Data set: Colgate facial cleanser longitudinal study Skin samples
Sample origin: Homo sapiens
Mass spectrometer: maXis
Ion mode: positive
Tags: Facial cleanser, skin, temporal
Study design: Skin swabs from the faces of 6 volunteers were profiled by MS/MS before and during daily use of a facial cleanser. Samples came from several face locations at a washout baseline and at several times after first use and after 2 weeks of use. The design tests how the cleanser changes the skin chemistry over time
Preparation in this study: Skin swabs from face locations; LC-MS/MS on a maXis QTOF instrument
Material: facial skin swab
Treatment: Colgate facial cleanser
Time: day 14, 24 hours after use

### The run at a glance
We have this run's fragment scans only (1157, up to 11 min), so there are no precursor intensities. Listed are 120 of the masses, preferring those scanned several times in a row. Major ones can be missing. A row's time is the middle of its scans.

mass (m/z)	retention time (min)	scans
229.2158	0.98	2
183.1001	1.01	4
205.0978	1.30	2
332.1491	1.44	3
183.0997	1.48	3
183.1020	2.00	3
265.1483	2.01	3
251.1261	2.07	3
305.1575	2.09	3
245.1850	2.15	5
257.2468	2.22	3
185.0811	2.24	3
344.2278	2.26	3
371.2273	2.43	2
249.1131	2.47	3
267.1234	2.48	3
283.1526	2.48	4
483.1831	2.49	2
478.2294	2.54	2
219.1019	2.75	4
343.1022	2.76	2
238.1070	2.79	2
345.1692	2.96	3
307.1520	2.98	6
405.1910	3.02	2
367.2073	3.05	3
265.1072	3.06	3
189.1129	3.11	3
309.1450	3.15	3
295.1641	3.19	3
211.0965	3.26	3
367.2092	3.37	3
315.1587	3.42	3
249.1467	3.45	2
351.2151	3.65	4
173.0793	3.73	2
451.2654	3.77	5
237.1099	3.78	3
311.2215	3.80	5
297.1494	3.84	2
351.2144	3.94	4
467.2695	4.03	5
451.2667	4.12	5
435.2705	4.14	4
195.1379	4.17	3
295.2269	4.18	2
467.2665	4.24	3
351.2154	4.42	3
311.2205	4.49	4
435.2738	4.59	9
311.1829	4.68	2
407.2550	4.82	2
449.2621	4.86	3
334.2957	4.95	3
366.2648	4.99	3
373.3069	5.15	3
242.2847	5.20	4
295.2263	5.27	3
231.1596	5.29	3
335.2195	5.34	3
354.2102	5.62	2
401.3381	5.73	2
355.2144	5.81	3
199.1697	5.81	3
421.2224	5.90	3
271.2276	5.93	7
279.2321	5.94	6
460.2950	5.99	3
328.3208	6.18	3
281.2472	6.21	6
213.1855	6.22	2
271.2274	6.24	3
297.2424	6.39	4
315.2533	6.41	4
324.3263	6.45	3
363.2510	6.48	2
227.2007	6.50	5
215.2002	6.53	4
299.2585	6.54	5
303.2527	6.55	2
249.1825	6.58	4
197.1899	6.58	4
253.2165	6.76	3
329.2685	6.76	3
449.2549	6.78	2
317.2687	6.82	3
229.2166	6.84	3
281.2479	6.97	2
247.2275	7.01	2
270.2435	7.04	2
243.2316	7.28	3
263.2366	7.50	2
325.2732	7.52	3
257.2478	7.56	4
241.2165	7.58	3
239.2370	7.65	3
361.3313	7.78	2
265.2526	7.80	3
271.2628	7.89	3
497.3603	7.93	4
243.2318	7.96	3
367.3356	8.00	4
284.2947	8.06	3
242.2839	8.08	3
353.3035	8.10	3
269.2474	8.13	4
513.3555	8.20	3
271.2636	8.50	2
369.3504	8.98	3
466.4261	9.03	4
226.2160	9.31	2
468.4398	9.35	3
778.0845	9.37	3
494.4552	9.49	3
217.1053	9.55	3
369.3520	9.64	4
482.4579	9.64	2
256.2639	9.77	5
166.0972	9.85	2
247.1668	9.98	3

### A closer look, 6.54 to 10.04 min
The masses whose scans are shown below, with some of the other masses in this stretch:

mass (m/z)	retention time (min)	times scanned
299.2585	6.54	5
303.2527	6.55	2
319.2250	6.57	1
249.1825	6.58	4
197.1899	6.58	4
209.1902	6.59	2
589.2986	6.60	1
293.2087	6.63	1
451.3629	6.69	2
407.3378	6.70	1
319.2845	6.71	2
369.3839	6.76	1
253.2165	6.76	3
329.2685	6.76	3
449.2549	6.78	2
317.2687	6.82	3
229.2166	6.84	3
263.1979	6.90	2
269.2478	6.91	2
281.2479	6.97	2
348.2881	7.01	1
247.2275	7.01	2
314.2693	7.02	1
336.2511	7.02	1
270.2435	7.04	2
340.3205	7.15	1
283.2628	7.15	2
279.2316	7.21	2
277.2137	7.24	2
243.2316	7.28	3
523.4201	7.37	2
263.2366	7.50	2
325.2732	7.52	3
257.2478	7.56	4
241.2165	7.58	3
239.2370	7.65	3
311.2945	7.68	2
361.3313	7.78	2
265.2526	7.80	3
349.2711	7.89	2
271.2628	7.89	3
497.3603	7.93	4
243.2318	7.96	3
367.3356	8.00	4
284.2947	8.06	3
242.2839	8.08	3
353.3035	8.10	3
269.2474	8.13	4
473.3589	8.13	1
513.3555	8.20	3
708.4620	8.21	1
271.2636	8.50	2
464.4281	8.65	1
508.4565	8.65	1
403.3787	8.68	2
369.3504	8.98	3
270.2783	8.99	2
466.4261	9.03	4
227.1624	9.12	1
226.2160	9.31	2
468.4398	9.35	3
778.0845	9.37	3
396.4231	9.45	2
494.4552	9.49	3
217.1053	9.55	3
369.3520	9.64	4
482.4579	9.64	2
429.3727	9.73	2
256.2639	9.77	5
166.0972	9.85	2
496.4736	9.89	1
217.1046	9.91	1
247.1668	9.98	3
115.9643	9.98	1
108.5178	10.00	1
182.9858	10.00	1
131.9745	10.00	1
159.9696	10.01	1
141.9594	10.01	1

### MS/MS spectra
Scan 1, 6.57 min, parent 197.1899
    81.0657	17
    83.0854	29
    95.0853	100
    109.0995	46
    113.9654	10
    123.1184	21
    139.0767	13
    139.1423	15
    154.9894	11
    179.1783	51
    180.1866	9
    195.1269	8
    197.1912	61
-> Ion formula C13H25O+; adduct and structure open. A better scan would help confirm this. (p = 0.98).
Fragment ions:
- 197.1912 C13H25O+ precursor
- 179.1783 C13H23+ loss of H2O
- 95.0853 C7H11+
- 83.0854 C6H11+

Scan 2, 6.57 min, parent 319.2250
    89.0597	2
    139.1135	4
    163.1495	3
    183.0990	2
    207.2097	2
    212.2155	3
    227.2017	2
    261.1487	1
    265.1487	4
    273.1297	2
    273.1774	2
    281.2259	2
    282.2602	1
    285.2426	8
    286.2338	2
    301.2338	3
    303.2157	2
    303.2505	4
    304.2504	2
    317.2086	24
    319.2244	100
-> Tentative composition C20H31O3+. A better scan would help confirm this.

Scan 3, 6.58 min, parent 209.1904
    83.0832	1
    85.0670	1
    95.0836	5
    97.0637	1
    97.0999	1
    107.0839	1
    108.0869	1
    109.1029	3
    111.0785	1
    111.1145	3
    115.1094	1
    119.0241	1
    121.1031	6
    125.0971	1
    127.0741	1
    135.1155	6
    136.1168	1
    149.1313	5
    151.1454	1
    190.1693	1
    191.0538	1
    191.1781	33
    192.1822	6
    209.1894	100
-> Ion formula C14H25O+; adduct and structure open. A better scan would help confirm this.

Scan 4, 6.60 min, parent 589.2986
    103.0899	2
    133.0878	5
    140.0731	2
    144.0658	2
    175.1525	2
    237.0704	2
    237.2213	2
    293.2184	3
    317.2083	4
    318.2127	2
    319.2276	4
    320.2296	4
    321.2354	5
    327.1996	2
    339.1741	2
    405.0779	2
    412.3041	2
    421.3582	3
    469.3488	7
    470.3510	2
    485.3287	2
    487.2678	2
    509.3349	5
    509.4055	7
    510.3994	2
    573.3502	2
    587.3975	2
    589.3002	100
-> Losses from the precursor: HPO3 to 509.3349. Low-mass fragments fit 144.0658 C6H10NO3+.

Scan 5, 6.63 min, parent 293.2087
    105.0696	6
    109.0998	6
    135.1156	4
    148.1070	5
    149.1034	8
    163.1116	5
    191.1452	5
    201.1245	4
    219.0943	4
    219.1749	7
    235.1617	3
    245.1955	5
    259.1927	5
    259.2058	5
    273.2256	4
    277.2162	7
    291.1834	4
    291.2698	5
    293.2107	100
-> Tentative composition C18H29O3+. A better scan would help confirm this.

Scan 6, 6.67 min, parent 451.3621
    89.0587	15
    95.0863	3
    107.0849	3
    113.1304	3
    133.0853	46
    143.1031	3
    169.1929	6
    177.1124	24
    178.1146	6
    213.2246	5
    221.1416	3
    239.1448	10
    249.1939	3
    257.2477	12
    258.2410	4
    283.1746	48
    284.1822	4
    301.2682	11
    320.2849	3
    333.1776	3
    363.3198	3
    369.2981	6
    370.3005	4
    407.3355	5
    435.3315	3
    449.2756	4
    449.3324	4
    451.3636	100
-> Ion C24H51O7+, likely [M+H]+ of C24H50O7; structure open. (p = 0.93). Likely class: Organooxygen compounds.
Fragment ions:
- 451.3636 C24H51O7+ precursor
- 435.3315 C23H47O7+ loss of CH4
- 407.3355 C22H47O6+ loss of C2H4O
- 369.2981 C22H41O4+
- 283.1746 C12H27O7+
- 257.2477 C16H33O2+
- 107.0849 C8H11+
- 95.0863 C7H11+
Candidates for C24H50O7 [M+H]+, with the chance of each:
- 0.46 Hexaethylene glycol monododecyl ether, CCCCCCCCCCCCOCCOCCOCCOCCOCCOCCO
- 0.54 none of these

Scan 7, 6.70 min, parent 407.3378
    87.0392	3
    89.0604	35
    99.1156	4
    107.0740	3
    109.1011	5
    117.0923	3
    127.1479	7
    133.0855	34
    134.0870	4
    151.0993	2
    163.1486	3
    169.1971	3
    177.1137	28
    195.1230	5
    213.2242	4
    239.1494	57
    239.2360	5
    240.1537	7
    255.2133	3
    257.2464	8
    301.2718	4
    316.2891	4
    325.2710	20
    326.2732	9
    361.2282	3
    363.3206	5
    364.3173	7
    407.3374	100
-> C22H46O6, [M+H]+: Laureth-5 or an isomer (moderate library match). C(CCCC)CCCCCCCOCCOCCOCCOCCOCCO Chain isomers are possible. (Organic oxygen compounds > Organooxygen compounds).
Fragment ions:
- 407.3374 C22H47O6+ precursor
- 239.1494 C10H23O6+
- 195.1230 C8H19O5+
- 127.1479 C9H19+
- 117.0923 C6H13O2+

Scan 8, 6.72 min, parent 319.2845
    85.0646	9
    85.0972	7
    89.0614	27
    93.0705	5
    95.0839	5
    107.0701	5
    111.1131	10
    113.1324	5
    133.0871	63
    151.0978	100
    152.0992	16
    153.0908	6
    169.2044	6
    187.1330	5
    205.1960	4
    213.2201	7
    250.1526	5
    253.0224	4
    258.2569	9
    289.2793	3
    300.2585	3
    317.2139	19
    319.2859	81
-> Ion C18H39O4+, likely [M+H]+ of C18H38O4; structure open. (p = 0.95). Likely class: Organooxygen compounds.
Fragment ions:
- 319.2859 C18H39O4+ precursor
- 213.2201 C14H29O+
- 205.1960 C15H25+
- 151.0978 C6H15O4+
- 113.1324 C8H17+
- 107.0701 C4H11O3+
- 93.0705 C7H9+
- 85.0646 C5H9O+

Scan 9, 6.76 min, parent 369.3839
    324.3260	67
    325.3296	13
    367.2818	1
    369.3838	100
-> [M+H]+ of C23H48N2O; probably Stearamidopropyl dimethylamine, CCCCCCCCCCCCCCCCCC(=O)NCCCN(C)C or a near isomer. (p = 0.80). Likely class: Fatty Acyls.
Fragment ions:
- 369.3838 C23H49N2O+ precursor
- 324.3260 C21H42NO+ loss of C2H7N

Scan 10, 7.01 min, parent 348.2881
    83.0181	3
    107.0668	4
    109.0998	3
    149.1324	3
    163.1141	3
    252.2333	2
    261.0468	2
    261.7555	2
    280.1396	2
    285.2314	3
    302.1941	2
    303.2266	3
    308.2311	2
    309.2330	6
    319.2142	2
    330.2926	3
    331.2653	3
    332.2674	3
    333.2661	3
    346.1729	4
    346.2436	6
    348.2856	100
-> Tentative composition C20H39NNaO2+. This ion alone may not settle the call.

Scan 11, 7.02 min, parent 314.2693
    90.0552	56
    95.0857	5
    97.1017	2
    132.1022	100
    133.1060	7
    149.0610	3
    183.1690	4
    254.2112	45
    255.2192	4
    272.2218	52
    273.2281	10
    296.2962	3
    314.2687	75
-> Ion C18H36NO3+, likely [M+H]+ of C18H35NO3; structure open. (p = 0.99). Likely class: Carboxylic acids and derivatives.
Fragment ions:
- 314.2687 C18H36NO3+ precursor
- 272.2218 C15H30NO3+ loss of C3H6
- 254.2112 C15H28NO2+ loss of C3H8O
- 132.1022 C6H14NO2+
- 95.0857 C7H11+
- 90.0552 C3H8NO2+
Candidates for C18H35NO3 [M+H]+, with the chance of each:
- 0.16 propan-2-yl 2-[dodecanoyl(methyl)amino]acetate, CCCCCCCCCCCC(=O)N(C)CC(=O)OC(C)C
- 0.84 none of these

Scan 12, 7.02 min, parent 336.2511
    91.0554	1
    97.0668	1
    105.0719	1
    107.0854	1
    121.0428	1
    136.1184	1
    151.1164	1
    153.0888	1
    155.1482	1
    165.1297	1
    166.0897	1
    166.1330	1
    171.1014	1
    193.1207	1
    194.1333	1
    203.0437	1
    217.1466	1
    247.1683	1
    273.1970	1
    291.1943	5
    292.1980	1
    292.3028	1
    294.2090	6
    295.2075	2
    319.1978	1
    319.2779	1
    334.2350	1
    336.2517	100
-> Appears at about the same time as scan 11, and together they fit one molecule, C18H35NO3, as [M+H]+ there and [M+Na]+ here. Without that clue: Tentative composition C20H34NO3+. A better scan would help confirm this. (p = 0.73).
Fragment ions:
- 336.2517 C20H34NO3+ precursor
- 294.2090 C17H28NO3+ loss of C3H6
- 291.1943 C18H27O3+ loss of C2H7N
- 247.1683 C16H23O2+ loss of C4H11NO
- 171.1014 C9H15O3+
- 107.0854 C8H11+
- 91.0554 C7H7+

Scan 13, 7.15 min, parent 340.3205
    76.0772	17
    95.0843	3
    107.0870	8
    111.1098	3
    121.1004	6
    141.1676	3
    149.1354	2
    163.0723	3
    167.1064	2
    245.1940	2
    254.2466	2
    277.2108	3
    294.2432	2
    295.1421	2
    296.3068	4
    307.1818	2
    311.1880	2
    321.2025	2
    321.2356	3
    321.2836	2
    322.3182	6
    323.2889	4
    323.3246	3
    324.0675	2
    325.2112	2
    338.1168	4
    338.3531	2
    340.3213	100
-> Ion formula C21H42NO2+; adduct and structure open.

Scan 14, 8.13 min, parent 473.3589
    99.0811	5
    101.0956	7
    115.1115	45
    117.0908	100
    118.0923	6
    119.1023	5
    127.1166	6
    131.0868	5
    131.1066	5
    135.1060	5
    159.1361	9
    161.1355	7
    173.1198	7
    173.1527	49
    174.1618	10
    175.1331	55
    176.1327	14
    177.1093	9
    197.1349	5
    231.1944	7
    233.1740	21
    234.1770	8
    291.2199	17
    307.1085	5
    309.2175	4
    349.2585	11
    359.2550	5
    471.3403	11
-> Tentative composition C30H49O4+. A better scan would help confirm this. (p = 0.66).
Fragment ions:
- 233.1740 C12H25O4+
- 231.1944 C13H27O3+
- 175.1331 C9H19O3+
- 173.1527 C10H21O2+
- 131.1066 C7H15O2+
- 131.0868 C10H11+
- 117.0908 C6H13O2+
- 115.1115 C7H15O+
- 101.0956 C6H13O+
- 99.0811 C6H11O+

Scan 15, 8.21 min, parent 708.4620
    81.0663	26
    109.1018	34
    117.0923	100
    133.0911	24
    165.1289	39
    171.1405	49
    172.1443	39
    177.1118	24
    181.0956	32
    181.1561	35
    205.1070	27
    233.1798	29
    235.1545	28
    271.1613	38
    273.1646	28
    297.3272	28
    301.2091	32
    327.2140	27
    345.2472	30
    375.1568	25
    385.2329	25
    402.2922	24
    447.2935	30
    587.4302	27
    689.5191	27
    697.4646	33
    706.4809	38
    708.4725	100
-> Low-mass fragments fit 165.1289 C11H17O+, 117.0923 C6H13O2+, 109.1018 C8H13+.

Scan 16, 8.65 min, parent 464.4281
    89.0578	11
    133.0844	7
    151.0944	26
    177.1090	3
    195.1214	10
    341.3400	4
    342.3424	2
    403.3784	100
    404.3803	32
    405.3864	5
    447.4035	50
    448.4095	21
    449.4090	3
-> Tentative composition C26H58NO5+. This ion alone may not settle the call. (p = 0.56).
Fragment ions:
- 447.4035 C26H55O5+ loss of NH3
- 403.3784 C24H51O4+ loss of C2H7NO

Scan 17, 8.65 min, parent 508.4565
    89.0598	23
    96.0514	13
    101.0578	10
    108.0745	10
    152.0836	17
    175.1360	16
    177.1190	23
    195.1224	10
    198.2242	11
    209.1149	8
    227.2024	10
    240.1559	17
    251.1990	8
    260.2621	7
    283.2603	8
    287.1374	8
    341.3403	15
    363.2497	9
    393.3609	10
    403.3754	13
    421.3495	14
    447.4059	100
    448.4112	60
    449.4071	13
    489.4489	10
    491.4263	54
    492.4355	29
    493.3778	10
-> Tentative composition C28H62NO6+. This ion alone may not settle the call.

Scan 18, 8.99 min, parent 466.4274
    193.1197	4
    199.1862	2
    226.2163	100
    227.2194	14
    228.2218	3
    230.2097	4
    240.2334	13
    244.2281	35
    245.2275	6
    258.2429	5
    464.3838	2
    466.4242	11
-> Tentative composition C29H56NO3+. (p = 0.79).
Fragment ions:
- 466.4242 C29H56NO3+ precursor
- 258.2429 C15H32NO2+
- 245.2275 C18H29+
- 244.2281 C14H30NO2+
- 240.2334 C15H30NO+
- 226.2163 C14H28NO+

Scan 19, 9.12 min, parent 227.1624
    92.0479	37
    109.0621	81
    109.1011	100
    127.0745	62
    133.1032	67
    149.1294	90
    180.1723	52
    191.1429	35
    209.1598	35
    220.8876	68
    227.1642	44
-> Tentative composition C13H23O3+. A better scan would help confirm this.

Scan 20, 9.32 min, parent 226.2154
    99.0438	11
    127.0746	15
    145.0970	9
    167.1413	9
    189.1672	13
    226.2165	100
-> Tentative composition C14H28NO+. May be an in-source fragment.

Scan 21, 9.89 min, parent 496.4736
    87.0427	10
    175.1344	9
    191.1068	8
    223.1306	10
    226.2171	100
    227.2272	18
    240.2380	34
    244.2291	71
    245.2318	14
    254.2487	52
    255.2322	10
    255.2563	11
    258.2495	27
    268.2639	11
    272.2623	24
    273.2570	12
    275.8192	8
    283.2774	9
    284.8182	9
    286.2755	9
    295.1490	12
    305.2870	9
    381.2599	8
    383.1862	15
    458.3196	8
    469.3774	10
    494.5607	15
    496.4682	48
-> Tentative composition C31H62NO3+. A better scan would help confirm this. (p = 0.73).
Fragment ions:
- 496.4682 C31H62NO3+ precursor
- 286.2755 C17H36NO2+
- 268.2639 C17H34NO+
- 255.2322 C16H31O2+
- 254.2487 C16H32NO+
- 244.2291 C14H30NO2+
- 226.2171 C14H28NO+
- 175.1344 C9H19O3+

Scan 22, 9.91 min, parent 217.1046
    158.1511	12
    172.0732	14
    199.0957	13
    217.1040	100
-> Tentative composition C6H13N6O3+.

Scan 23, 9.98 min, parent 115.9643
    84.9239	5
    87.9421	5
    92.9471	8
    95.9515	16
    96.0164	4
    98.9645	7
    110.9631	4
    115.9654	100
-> Likely inorganic or metal-containing ion. A better scan would help confirm this. (p = 0.73)

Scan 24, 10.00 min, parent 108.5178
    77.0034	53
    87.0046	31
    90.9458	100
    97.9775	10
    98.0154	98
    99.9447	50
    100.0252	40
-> Likely inorganic or metal-containing ion. A better scan would help confirm this. (p = 0.72)

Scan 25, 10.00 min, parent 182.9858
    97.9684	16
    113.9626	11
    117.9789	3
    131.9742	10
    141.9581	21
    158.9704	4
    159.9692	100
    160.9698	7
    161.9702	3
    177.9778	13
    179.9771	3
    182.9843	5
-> Likely inorganic or metal-containing ion. (p = 0.80)

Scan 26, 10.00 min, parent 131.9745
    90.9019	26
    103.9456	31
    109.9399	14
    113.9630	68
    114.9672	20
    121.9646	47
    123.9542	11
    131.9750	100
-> Likely inorganic or metal-containing ion. (p = 0.80)

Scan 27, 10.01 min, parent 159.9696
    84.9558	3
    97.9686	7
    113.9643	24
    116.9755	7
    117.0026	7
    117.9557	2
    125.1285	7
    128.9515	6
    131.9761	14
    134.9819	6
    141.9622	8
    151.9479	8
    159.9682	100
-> Losses from the precursor: CO to 131.9761, CH2O2 to 113.9643.

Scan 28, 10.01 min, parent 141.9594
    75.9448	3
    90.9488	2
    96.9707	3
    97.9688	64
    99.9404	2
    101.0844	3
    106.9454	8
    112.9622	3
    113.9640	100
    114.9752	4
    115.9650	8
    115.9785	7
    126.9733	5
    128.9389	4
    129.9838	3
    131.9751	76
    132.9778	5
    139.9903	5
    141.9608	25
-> Likely inorganic or metal-containing ion. (p = 0.80)

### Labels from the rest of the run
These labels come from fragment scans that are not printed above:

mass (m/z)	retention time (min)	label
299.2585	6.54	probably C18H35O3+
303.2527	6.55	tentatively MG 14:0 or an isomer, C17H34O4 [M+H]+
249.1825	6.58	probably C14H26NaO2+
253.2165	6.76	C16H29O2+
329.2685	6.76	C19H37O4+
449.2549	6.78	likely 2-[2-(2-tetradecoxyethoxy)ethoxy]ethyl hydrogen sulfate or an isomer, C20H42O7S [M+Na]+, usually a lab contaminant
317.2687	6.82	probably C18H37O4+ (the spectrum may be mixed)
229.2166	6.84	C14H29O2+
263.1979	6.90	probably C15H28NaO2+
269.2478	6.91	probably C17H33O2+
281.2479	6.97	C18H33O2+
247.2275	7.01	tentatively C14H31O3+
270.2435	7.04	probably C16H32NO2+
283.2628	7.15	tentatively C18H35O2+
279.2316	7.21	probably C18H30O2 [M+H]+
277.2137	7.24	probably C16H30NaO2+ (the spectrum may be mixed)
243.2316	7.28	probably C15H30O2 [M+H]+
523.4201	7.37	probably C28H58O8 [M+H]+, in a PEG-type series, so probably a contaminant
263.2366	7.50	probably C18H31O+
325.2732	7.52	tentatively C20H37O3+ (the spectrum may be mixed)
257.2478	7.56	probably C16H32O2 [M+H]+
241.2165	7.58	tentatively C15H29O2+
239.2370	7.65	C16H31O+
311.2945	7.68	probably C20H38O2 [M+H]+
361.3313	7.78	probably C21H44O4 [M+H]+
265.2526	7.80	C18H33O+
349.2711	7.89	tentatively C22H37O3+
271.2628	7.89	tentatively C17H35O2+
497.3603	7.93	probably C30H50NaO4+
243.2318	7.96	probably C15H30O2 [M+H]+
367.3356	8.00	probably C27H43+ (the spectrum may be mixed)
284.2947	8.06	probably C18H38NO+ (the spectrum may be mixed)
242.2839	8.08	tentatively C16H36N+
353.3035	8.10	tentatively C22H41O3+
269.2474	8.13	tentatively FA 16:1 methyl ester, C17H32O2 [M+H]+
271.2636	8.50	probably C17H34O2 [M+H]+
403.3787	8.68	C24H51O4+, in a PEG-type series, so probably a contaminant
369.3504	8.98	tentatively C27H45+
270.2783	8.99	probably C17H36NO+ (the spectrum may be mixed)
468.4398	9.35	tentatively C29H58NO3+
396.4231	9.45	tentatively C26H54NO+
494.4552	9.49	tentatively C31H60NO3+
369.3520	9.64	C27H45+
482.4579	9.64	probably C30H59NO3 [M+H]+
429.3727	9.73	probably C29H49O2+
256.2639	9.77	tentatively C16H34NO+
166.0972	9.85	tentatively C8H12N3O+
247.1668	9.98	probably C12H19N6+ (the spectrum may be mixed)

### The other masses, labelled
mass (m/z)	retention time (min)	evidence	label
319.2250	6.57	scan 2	tentatively C20H31O3+
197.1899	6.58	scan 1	probably C13H25O+
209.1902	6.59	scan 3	probably C14H25O+
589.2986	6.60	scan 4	unlabelled
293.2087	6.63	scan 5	tentatively C18H29O3+
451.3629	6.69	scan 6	probably C24H50O7 [M+H]+, in a PEG-type series, so probably a contaminant
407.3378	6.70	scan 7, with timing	tentatively Laureth-5 or an isomer, C22H46O6 [M+H]+, usually a lab contaminant, though it may just be [M+K]+ of the molecule that gives 369.3839 (likely Stearamidopropyl dimethylamine or an isomer), usually a lab contaminant
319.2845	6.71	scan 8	probably C18H38O4 [M+H]+, in a PEG-type series, so probably a contaminant
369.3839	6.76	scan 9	likely Stearamidopropyl dimethylamine or an isomer, C23H48N2O [M+H]+, usually a lab contaminant
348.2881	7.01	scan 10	tentatively C20H39NNaO2+
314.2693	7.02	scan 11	probably C18H35NO3 [M+H]+
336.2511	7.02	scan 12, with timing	tentatively C20H34NO3+, though it may just be [M+Na]+ of the molecule that gives 314.2693 (C18H35NO3)
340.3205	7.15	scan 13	probably C21H42NO2+
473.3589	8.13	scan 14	tentatively C30H49O4+
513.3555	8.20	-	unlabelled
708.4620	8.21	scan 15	unlabelled
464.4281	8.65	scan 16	tentatively C26H58NO5+
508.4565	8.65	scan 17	tentatively C28H62NO6+
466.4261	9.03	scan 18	tentatively C29H56NO3+
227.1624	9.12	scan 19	tentatively C13H23O3+
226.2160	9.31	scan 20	tentatively C14H28NO+
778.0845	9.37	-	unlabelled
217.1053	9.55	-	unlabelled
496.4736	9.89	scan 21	tentatively C31H62NO3+
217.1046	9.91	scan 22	tentatively C6H13N6O3+
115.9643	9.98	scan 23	probably an inorganic or metal-containing ion
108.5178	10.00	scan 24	probably an inorganic or metal-containing ion
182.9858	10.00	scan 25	probably an inorganic or metal-containing ion
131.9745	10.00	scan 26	probably an inorganic or metal-containing ion
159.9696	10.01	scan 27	unlabelled
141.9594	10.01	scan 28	probably an inorganic or metal-containing ion